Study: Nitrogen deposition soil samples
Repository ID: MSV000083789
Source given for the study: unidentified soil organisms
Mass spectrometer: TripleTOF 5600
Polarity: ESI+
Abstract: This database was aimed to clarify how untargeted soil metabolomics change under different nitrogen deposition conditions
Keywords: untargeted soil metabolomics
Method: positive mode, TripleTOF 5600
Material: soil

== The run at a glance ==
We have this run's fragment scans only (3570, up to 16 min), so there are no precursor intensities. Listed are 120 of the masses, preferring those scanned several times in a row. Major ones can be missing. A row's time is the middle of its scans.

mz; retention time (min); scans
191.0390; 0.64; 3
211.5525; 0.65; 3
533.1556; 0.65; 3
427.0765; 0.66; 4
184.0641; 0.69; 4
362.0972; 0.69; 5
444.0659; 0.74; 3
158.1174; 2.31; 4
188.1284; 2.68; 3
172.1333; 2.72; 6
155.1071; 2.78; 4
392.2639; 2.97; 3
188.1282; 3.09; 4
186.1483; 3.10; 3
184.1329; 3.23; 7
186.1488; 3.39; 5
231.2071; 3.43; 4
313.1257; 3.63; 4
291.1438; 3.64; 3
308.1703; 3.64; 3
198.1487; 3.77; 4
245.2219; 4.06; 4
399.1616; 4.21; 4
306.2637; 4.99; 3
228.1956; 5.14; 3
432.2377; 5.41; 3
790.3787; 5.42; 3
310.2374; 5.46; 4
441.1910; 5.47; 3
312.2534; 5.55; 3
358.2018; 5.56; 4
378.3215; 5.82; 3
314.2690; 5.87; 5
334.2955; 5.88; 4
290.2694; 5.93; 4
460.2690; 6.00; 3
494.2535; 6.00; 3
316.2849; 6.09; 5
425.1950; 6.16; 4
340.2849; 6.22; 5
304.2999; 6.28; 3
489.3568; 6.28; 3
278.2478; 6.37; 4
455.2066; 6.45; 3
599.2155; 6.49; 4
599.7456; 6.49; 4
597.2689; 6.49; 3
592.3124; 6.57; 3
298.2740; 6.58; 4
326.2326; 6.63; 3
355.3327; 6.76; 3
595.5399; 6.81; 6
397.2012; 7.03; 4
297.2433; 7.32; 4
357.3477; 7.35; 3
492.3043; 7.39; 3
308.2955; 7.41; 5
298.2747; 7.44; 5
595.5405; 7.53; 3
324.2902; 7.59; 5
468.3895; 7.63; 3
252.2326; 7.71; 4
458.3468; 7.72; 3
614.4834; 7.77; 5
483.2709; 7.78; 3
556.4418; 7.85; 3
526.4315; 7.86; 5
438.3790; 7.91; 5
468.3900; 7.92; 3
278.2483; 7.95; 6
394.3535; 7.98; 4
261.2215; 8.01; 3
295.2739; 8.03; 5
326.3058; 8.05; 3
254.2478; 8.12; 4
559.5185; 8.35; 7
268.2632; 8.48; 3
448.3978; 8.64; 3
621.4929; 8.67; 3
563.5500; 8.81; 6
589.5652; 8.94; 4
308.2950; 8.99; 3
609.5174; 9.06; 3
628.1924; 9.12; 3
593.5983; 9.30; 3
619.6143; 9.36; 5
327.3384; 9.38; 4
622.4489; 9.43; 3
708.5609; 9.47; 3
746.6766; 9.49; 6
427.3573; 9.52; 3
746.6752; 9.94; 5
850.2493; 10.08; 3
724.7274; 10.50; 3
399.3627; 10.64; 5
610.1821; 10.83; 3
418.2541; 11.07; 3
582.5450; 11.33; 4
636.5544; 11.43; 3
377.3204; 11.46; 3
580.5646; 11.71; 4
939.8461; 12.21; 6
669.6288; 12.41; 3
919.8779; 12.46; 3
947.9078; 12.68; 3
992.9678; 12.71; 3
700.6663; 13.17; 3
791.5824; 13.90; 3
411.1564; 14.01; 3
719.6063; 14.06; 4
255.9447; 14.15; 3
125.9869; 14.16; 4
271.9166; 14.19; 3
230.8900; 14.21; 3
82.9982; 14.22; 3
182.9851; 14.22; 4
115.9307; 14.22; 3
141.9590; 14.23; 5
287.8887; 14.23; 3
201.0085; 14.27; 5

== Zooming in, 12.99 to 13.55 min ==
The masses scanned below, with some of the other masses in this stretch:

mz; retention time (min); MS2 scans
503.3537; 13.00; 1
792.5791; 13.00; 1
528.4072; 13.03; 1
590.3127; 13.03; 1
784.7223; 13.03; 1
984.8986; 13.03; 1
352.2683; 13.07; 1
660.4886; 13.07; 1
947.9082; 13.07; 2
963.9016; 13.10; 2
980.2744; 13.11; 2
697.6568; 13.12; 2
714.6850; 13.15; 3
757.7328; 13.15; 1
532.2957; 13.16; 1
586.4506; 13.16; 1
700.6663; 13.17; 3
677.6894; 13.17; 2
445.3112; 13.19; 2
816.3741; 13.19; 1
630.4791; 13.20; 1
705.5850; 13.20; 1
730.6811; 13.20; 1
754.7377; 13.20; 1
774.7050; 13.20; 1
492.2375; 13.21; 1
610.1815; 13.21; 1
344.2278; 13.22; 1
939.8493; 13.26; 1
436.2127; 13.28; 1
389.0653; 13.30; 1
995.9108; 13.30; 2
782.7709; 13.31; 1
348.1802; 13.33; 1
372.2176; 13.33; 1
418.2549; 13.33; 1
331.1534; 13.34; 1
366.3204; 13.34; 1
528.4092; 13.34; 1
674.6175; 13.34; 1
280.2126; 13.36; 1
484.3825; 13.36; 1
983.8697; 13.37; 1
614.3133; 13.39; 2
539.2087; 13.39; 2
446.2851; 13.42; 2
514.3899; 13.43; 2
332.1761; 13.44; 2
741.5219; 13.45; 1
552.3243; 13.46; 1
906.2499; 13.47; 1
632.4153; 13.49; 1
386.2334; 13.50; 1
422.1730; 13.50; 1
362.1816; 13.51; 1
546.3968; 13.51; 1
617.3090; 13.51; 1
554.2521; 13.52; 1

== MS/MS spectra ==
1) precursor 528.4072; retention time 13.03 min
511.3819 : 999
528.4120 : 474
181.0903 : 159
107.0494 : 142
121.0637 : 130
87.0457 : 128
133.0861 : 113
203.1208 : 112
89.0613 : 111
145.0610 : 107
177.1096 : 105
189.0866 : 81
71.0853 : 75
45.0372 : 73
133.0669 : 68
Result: Tentatively CCCCCCCCCCOCCOCCOCCOCCOCCOCCOCCOCCO or a related isomer (C26H54O9, [M+NH4]+). A better scan would help confirm this.
Peak assignments:
  m/z 528.4120 C26H58NO9+ (precursor)
  m/z 511.3819 C26H55O9+ (NH3 lost)
  m/z 133.0861 C6H13O3+
  m/z 121.0637 C8H9O+
  m/z 107.0494 C7H7O+
  m/z 71.0853 C5H11+

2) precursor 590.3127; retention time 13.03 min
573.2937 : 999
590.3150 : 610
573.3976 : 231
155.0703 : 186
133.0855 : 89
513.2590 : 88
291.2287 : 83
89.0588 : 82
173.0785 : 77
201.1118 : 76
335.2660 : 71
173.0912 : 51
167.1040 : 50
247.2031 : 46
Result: Ion C28H48NO12+, likely [M+NH4]+ of C28H44O12; structure open.
Ranked candidates for C28H44O12 [M+NH4]+:
  11% O=C1CCCCC(=O)OCCCCOC(=O)CCC(=O)OCCCCOC(=O)CCCCC(=O)OCCCCO1 (in silico)
  89% none of these
Peak assignments:
  m/z 590.3150 C28H48NO12+ (precursor)
  m/z 573.2937 C28H45O12+ (NH3 lost)
  m/z 201.1118 C10H17O4+
  m/z 155.0703 C8H11O3+
  m/z 133.0855 C6H13O3+
  m/z 89.0588 C4H9O2+

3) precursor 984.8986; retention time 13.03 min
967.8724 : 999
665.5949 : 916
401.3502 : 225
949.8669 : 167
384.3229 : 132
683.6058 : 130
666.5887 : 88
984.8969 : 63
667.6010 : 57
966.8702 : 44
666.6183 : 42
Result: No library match. No formula scored well. Losses from the precursor: NH3 to 967.8724, H2O + NH3 to 949.8669.

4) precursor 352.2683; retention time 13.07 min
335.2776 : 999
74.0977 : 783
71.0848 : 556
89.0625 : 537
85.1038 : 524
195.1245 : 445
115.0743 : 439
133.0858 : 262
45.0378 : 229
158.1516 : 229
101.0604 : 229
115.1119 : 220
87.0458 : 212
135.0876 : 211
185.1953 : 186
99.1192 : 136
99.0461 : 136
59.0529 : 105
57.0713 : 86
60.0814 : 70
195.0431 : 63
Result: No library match. No formula scored well. Low-mass fragments fit 74.0977 C4H12N+, 71.0848 C5H11+, 60.0814 C3H10N+, 57.0713 C4H9+.

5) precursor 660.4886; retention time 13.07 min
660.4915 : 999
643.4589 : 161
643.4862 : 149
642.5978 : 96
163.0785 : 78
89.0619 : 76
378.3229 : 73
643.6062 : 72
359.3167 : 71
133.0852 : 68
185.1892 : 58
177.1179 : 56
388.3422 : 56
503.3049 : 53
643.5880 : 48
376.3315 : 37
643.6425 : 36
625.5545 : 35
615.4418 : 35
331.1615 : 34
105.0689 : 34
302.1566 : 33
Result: Best ion formula, uncertain: C32H70NO12+. This spectrum alone may not be enough to confirm it.

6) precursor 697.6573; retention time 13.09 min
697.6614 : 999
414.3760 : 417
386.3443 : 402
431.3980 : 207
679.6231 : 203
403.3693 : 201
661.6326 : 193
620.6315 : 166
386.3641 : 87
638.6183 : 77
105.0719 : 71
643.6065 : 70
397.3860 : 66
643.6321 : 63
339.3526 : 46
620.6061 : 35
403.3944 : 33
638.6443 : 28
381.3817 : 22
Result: Ion C46H85N2O2+, likely [M+H]+ of C46H84N2O2; structure open.
Ranked candidates for C46H84N2O2 [M+H]+:
  16% CCCCCCCCCCCCCCCCCCCC(=O)NCc1cccc(CNC(=O)CCCCCCCCCCCCCCCCC)c1 (in silico)
  84% none of these
Peak assignments:
  m/z 697.6614 C46H85N2O2+ (precursor)
  m/z 638.6183 C44H80NO+ (C2H5NO lost)
  m/z 620.6315 C41H82NO2+ (C5H3N lost)
  m/z 431.3980 C28H51N2O+
  m/z 414.3760 C28H48NO+
  m/z 403.3944 C28H51O+
  m/z 403.3693 C26H47N2O+
  m/z 397.3860 C29H49+
  m/z 386.3443 C26H44NO+
  m/z 381.3817 C24H49N2O+

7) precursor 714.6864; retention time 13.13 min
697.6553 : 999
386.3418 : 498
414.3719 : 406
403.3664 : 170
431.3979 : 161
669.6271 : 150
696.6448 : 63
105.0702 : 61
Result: Appears at about the same time as scan 6, and together they fit one molecule, C46H84N2O2, as [M+H]+ there and [M+NH4]+ here. That would make the ion C46H88N3O2+.
Ranked candidates for C46H84N2O2 [M+NH4]+:
  16% CCCCCCCCCCCCCCCCCCCC(=O)NCc1cccc(CNC(=O)CCCCCCCCCCCCCCCCC)c1 (in silico)
  84% none of these
Peak assignments:
  m/z 697.6553 C46H85N2O2+ (NH3 lost)
  m/z 669.6271 C44H81N2O2+ (C2H7N lost)
  m/z 431.3979 C28H51N2O+
  m/z 414.3719 C28H48NO+
  m/z 403.3664 C26H47N2O+
  m/z 386.3418 C26H44NO+
  m/z 105.0702 C8H9+

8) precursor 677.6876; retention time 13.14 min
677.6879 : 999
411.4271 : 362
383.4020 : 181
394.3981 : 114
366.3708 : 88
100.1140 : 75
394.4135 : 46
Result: Composition C44H89N2O2+; not identified further. A better scan would help confirm this.

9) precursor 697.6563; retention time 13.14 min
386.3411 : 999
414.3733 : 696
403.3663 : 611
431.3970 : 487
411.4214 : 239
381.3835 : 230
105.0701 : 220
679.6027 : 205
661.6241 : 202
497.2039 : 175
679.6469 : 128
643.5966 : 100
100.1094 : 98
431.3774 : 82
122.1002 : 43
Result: Ion C46H85N2O2+, likely [M+H]+ of C46H84N2O2; structure open.
Ranked candidates for C46H84N2O2 [M+H]+:
  16% CCCCCCCCCCCCCCCCCCCC(=O)NCc1cccc(CNC(=O)CCCCCCCCCCCCCCCCC)c1 (in silico)
  84% none of these
Peak assignments:
  m/z 679.6469 C46H83N2O+ (H2O lost)
  m/z 431.3970 C28H51N2O+
  m/z 414.3733 C28H48NO+
  m/z 411.4214 C27H55O2+
  m/z 403.3663 C26H47N2O+
  m/z 386.3411 C26H44NO+
  m/z 381.3835 C24H49N2O+
  m/z 105.0701 C8H9+

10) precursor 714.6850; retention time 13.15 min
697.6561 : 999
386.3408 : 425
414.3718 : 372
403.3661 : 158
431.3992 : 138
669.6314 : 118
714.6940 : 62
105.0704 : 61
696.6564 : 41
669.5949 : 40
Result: Comes out with scan 6, and together they fit one molecule, C46H84N2O2, as [M+H]+ there and [M+NH4]+ here. So this ion is probably C46H88N3O2+.
Ranked candidates for C46H84N2O2 [M+NH4]+:
  16% CCCCCCCCCCCCCCCCCCCC(=O)NCc1cccc(CNC(=O)CCCCCCCCCCCCCCCCC)c1 (in silico)
  84% none of these
Peak assignments:
  m/z 714.6940 C46H88N3O2+ (precursor)
  m/z 697.6561 C46H85N2O2+ (NH3 lost)
  m/z 669.6314 C44H81N2O2+ (C2H7N lost)
  m/z 431.3992 C28H51N2O+
  m/z 414.3718 C28H48NO+
  m/z 403.3661 C26H47N2O+
  m/z 386.3408 C26H44NO+
  m/z 105.0704 C8H9+

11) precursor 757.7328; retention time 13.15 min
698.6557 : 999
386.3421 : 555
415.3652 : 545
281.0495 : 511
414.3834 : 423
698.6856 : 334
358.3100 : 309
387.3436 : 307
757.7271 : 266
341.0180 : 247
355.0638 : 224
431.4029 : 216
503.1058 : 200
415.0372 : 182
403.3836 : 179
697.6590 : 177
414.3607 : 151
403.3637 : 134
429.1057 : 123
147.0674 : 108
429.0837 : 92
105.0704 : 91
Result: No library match. No formula scored well. Losses from the precursor: C3H9N to 698.6557. Low-mass fragments fit 105.0704 C8H9+.

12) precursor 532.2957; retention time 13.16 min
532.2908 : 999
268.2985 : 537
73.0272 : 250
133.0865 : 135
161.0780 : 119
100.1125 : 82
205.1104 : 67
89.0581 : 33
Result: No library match. No formula scored well. Low-mass fragments fit 100.1125 C6H14N+, 73.0272 C3H5O2+.

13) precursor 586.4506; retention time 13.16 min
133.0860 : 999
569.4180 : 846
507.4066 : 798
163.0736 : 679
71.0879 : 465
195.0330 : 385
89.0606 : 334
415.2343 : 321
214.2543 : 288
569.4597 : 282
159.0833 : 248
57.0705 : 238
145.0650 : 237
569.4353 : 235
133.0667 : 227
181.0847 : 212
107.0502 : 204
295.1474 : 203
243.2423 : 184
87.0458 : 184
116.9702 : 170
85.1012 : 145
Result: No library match. No formula scored well. Low-mass fragments fit 107.0502 C7H7O+, 89.0606 C4H9O2+, 85.1012 C6H13+, 57.0705 C4H9+.

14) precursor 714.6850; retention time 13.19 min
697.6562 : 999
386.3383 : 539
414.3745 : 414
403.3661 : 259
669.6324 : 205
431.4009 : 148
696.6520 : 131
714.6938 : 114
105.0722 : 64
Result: Appears at about the same time as scan 6, and the two masses fit one molecule, C46H84N2O2, as [M+H]+ there and [M+NH4]+ here. That would make the ion C46H88N3O2+.
Ranked candidates for C46H84N2O2 [M+NH4]+:
  16% CCCCCCCCCCCCCCCCCCCC(=O)NCc1cccc(CNC(=O)CCCCCCCCCCCCCCCCC)c1 (in silico)
  84% none of these
Peak assignments:
  m/z 714.6938 C46H88N3O2+ (precursor)
  m/z 697.6562 C46H85N2O2+ (NH3 lost)
  m/z 669.6324 C44H81N2O2+ (C2H7N lost)
  m/z 431.4009 C28H51N2O+
  m/z 414.3745 C28H48NO+
  m/z 403.3661 C26H47N2O+

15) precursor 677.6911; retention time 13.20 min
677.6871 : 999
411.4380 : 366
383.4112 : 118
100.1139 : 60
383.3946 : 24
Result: Composition C44H89N2O2+; not identified further. A better scan would help confirm this.

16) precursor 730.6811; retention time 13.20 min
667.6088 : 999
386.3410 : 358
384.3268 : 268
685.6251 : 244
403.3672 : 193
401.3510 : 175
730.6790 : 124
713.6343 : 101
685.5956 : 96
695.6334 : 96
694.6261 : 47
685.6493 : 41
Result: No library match. Formula candidates: C46H88N3O3+, score 0.42. Losses from the precursor: C2H7N to 685.6251.

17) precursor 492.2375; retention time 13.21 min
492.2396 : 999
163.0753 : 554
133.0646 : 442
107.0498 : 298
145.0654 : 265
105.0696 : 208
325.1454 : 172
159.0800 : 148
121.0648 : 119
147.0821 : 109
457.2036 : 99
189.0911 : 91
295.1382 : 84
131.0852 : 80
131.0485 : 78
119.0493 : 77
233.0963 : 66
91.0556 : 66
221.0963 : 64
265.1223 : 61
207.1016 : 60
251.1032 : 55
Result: Ion C29H34NO6+, likely [M+NH4]+ of C29H30O6; structure open.
Ranked candidates for C29H30O6 [M+NH4]+:
  9% c1ccc(OCC2CO2)c(Cc2cccc(Cc3ccccc3OCC3CO3)c2OCC2CO2)c1
  6% CC(c1ccc(OCC2CO2)cc1)(c1ccc(OCC2CO2)cc1)c1ccc(OCC2CO2)cc1
  4% c1cc(OCC2CO2)ccc1Cc1ccc(Cc2ccc(OCC3CO3)cc2)c(OCC2CO2)c1
  81% none of these
Peak assignments:
  m/z 492.2396 C29H34NO6+ (precursor)
  m/z 457.2036 C29H29O5+ (H2O + NH3 lost)
  m/z 325.1454 C20H21O4+
  m/z 265.1223 C18H17O2+
  m/z 233.0963 C17H13O+
  m/z 221.0963 C16H13O+
  m/z 207.1016 C12H15O3+
  m/z 189.0911 C12H13O2+
  m/z 163.0753 C10H11O2+
  m/z 159.0800 C11H11O+
  m/z 145.0654 C10H9O+
  m/z 133.0646 C9H9O+
  m/z 131.0852 C10H11+
  m/z 131.0485 C9H7O+
  m/z 121.0648 C8H9O+
  m/z 119.0493 C8H7O+
  m/z 107.0498 C7H7O+
  m/z 105.0696 C8H9+
  m/z 91.0556 C7H7+

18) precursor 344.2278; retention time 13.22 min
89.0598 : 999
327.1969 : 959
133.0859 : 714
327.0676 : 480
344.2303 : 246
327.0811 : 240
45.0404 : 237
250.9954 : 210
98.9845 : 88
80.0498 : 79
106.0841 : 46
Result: Best ion formula, uncertain: C14H34NO8+. This spectrum alone may not be enough to confirm it.

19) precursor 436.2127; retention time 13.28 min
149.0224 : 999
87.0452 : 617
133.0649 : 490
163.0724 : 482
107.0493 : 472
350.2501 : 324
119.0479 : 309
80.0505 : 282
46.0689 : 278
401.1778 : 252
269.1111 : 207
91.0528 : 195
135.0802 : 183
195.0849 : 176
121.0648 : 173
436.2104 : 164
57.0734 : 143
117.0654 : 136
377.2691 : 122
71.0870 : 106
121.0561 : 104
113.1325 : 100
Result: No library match. No formula scored well. Losses from the precursor: H2O + NH3 to 401.1778. Low-mass fragments fit 113.1325 C8H17+, 87.0452 C4H7O2+, 80.0505 C5H6N+, 71.0870 C5H11+.

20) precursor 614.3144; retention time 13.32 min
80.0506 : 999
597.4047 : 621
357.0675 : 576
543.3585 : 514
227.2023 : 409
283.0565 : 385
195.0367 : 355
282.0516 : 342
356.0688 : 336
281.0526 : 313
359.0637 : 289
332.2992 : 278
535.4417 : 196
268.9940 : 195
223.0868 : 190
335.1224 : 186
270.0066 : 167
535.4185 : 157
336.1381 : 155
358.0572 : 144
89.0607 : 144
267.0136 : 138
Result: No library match. No formula scored well. Low-mass fragments fit 89.0607 C4H9O2+, 80.0506 C5H6N+.

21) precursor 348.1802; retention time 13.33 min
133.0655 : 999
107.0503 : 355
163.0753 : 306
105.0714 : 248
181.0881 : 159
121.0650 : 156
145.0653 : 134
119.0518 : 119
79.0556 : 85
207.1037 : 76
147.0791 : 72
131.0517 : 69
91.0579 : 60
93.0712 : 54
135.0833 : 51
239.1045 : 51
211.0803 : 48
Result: Ion C19H26NO5+, likely [M+NH4]+ of C19H22O5; structure open.
Ranked candidates for C19H22O5 [M+NH4]+:
  18% OCC(O)COc1ccc(Cc2ccc(OCC3CO3)cc2)cc1
  6% OCC(O)COc1ccccc1Cc1ccccc1OCC1CO1
  5% OCC(O)COc1ccccc1Cc1ccc(OCC2CO2)cc1
  71% none of these
Peak assignments:
  m/z 163.0753 C10H11O2+
  m/z 147.0791 C10H11O+
  m/z 145.0653 C10H9O+
  m/z 133.0655 C9H9O+
  m/z 121.0650 C8H9O+
  m/z 107.0503 C7H7O+
  m/z 105.0714 C8H9+
  m/z 93.0712 C7H9+
  m/z 79.0556 C6H7+

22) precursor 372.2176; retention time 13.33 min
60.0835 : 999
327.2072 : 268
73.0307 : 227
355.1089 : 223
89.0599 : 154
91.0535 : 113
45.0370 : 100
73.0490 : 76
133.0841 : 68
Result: Composition C22H30NO4+; not identified further. This ion alone may not settle the call. Some main peaks are unassigned, so the spectrum may be mixed.

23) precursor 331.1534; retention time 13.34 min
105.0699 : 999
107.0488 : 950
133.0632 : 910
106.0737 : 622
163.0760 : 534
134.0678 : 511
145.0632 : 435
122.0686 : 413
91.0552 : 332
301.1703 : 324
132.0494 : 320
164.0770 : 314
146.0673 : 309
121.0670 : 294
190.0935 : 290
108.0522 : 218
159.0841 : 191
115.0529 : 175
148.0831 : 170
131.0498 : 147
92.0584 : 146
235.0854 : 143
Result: Ion C19H23O5+, likely [M+H]+ of C19H22O5; structure open.

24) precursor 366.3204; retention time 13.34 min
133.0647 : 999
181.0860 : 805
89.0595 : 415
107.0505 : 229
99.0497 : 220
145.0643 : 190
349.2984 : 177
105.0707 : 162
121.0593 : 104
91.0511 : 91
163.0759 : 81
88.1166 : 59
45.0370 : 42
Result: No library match. No formula scored well. Low-mass fragments fit 105.0707 C8H9+, 89.0595 C4H9O2+.

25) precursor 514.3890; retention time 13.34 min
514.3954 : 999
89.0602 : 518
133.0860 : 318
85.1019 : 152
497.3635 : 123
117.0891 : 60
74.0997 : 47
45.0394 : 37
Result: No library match. No formula scored well. Losses from the precursor: NH3 to 497.3635. Low-mass fragments fit 89.0602 C4H9O2+, 85.1019 C6H13+.

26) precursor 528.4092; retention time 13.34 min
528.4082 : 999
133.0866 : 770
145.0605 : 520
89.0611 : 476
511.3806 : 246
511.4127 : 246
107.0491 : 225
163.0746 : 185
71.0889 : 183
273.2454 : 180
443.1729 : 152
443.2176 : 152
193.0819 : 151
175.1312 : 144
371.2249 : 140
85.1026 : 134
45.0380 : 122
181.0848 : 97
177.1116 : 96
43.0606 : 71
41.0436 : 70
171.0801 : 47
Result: Best ion formula, uncertain: C26H58NO9+.
Peak assignments:
  m/z 528.4082 C26H58NO9+ (precursor)
  m/z 511.3806 C26H55O9+ (NH3 lost)
  m/z 371.2249 C16H35O9+
  m/z 181.0848 C10H13O3+
  m/z 177.1116 C8H17O4+
  m/z 171.0801 C12H11O+
  m/z 163.0746 C10H11O2+
  m/z 133.0866 C6H13O3+
  m/z 107.0491 C7H7O+
  m/z 89.0611 C4H9O2+
  m/z 85.1026 C6H13+

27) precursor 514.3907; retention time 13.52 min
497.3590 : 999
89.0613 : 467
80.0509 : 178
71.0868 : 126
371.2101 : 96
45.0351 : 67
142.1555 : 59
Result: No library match. No formula scored well. Low-mass fragments fit 80.0509 C5H6N+, 71.0868 C5H11+.

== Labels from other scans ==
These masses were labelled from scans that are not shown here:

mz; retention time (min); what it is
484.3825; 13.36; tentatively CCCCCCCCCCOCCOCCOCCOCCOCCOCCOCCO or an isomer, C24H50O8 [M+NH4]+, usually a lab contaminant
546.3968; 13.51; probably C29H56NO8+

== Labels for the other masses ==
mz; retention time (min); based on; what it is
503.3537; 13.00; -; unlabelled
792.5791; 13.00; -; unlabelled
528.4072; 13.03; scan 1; tentatively CCCCCCCCCCOCCOCCOCCOCCOCCOCCOCCOCCO or an isomer, C26H54O9 [M+NH4]+, usually a lab contaminant
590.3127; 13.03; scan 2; probably C28H44O12 [M+NH4]+
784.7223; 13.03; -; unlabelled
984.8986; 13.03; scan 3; unlabelled
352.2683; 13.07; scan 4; unlabelled
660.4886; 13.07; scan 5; tentatively C32H70NO12+
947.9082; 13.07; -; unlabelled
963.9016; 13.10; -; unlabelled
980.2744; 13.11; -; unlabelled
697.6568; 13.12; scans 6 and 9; probably C46H84N2O2 [M+H]+
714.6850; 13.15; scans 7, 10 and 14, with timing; probably [M+NH4]+ of the molecule that gives 697.6568 (C46H84N2O2)
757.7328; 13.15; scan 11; unlabelled
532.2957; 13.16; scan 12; unlabelled
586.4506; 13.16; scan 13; unlabelled
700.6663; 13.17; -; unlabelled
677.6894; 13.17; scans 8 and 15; probably C44H89N2O2+
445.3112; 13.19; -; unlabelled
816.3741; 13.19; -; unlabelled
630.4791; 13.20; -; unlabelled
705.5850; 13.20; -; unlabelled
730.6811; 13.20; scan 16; unlabelled
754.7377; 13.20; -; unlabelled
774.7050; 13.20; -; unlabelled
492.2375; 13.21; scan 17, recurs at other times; probably C29H30O6 [M+NH4]+ (perhaps background, or a peak's tail)
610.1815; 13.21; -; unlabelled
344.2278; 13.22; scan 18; tentatively C14H34NO8+
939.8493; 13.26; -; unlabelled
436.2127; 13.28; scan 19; unlabelled
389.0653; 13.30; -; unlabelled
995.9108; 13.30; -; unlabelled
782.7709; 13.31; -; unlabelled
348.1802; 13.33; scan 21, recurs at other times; probably C19H22O5 [M+NH4]+ (perhaps background, or a peak's tail)
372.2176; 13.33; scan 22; probably C22H30NO4+ (the spectrum may be mixed)
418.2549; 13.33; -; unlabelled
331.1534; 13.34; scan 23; probably C19H22O5 [M+H]+
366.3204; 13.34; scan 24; unlabelled
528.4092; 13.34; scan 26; tentatively C26H58NO9+
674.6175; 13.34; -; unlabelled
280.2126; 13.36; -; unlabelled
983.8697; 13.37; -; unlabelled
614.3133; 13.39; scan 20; unlabelled
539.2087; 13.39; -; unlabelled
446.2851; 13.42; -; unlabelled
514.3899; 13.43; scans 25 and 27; unlabelled
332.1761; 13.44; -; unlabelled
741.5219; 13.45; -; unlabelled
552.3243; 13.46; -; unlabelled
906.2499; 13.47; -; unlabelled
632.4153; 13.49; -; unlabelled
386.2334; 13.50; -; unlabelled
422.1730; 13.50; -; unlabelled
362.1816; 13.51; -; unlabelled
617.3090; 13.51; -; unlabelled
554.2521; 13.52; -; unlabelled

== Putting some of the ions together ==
- At 13.12 min, 2 masses probably come from one molecule, C46H84N2O2: 697.6568 [M+H]+ and 714.6850 [M+NH4]+.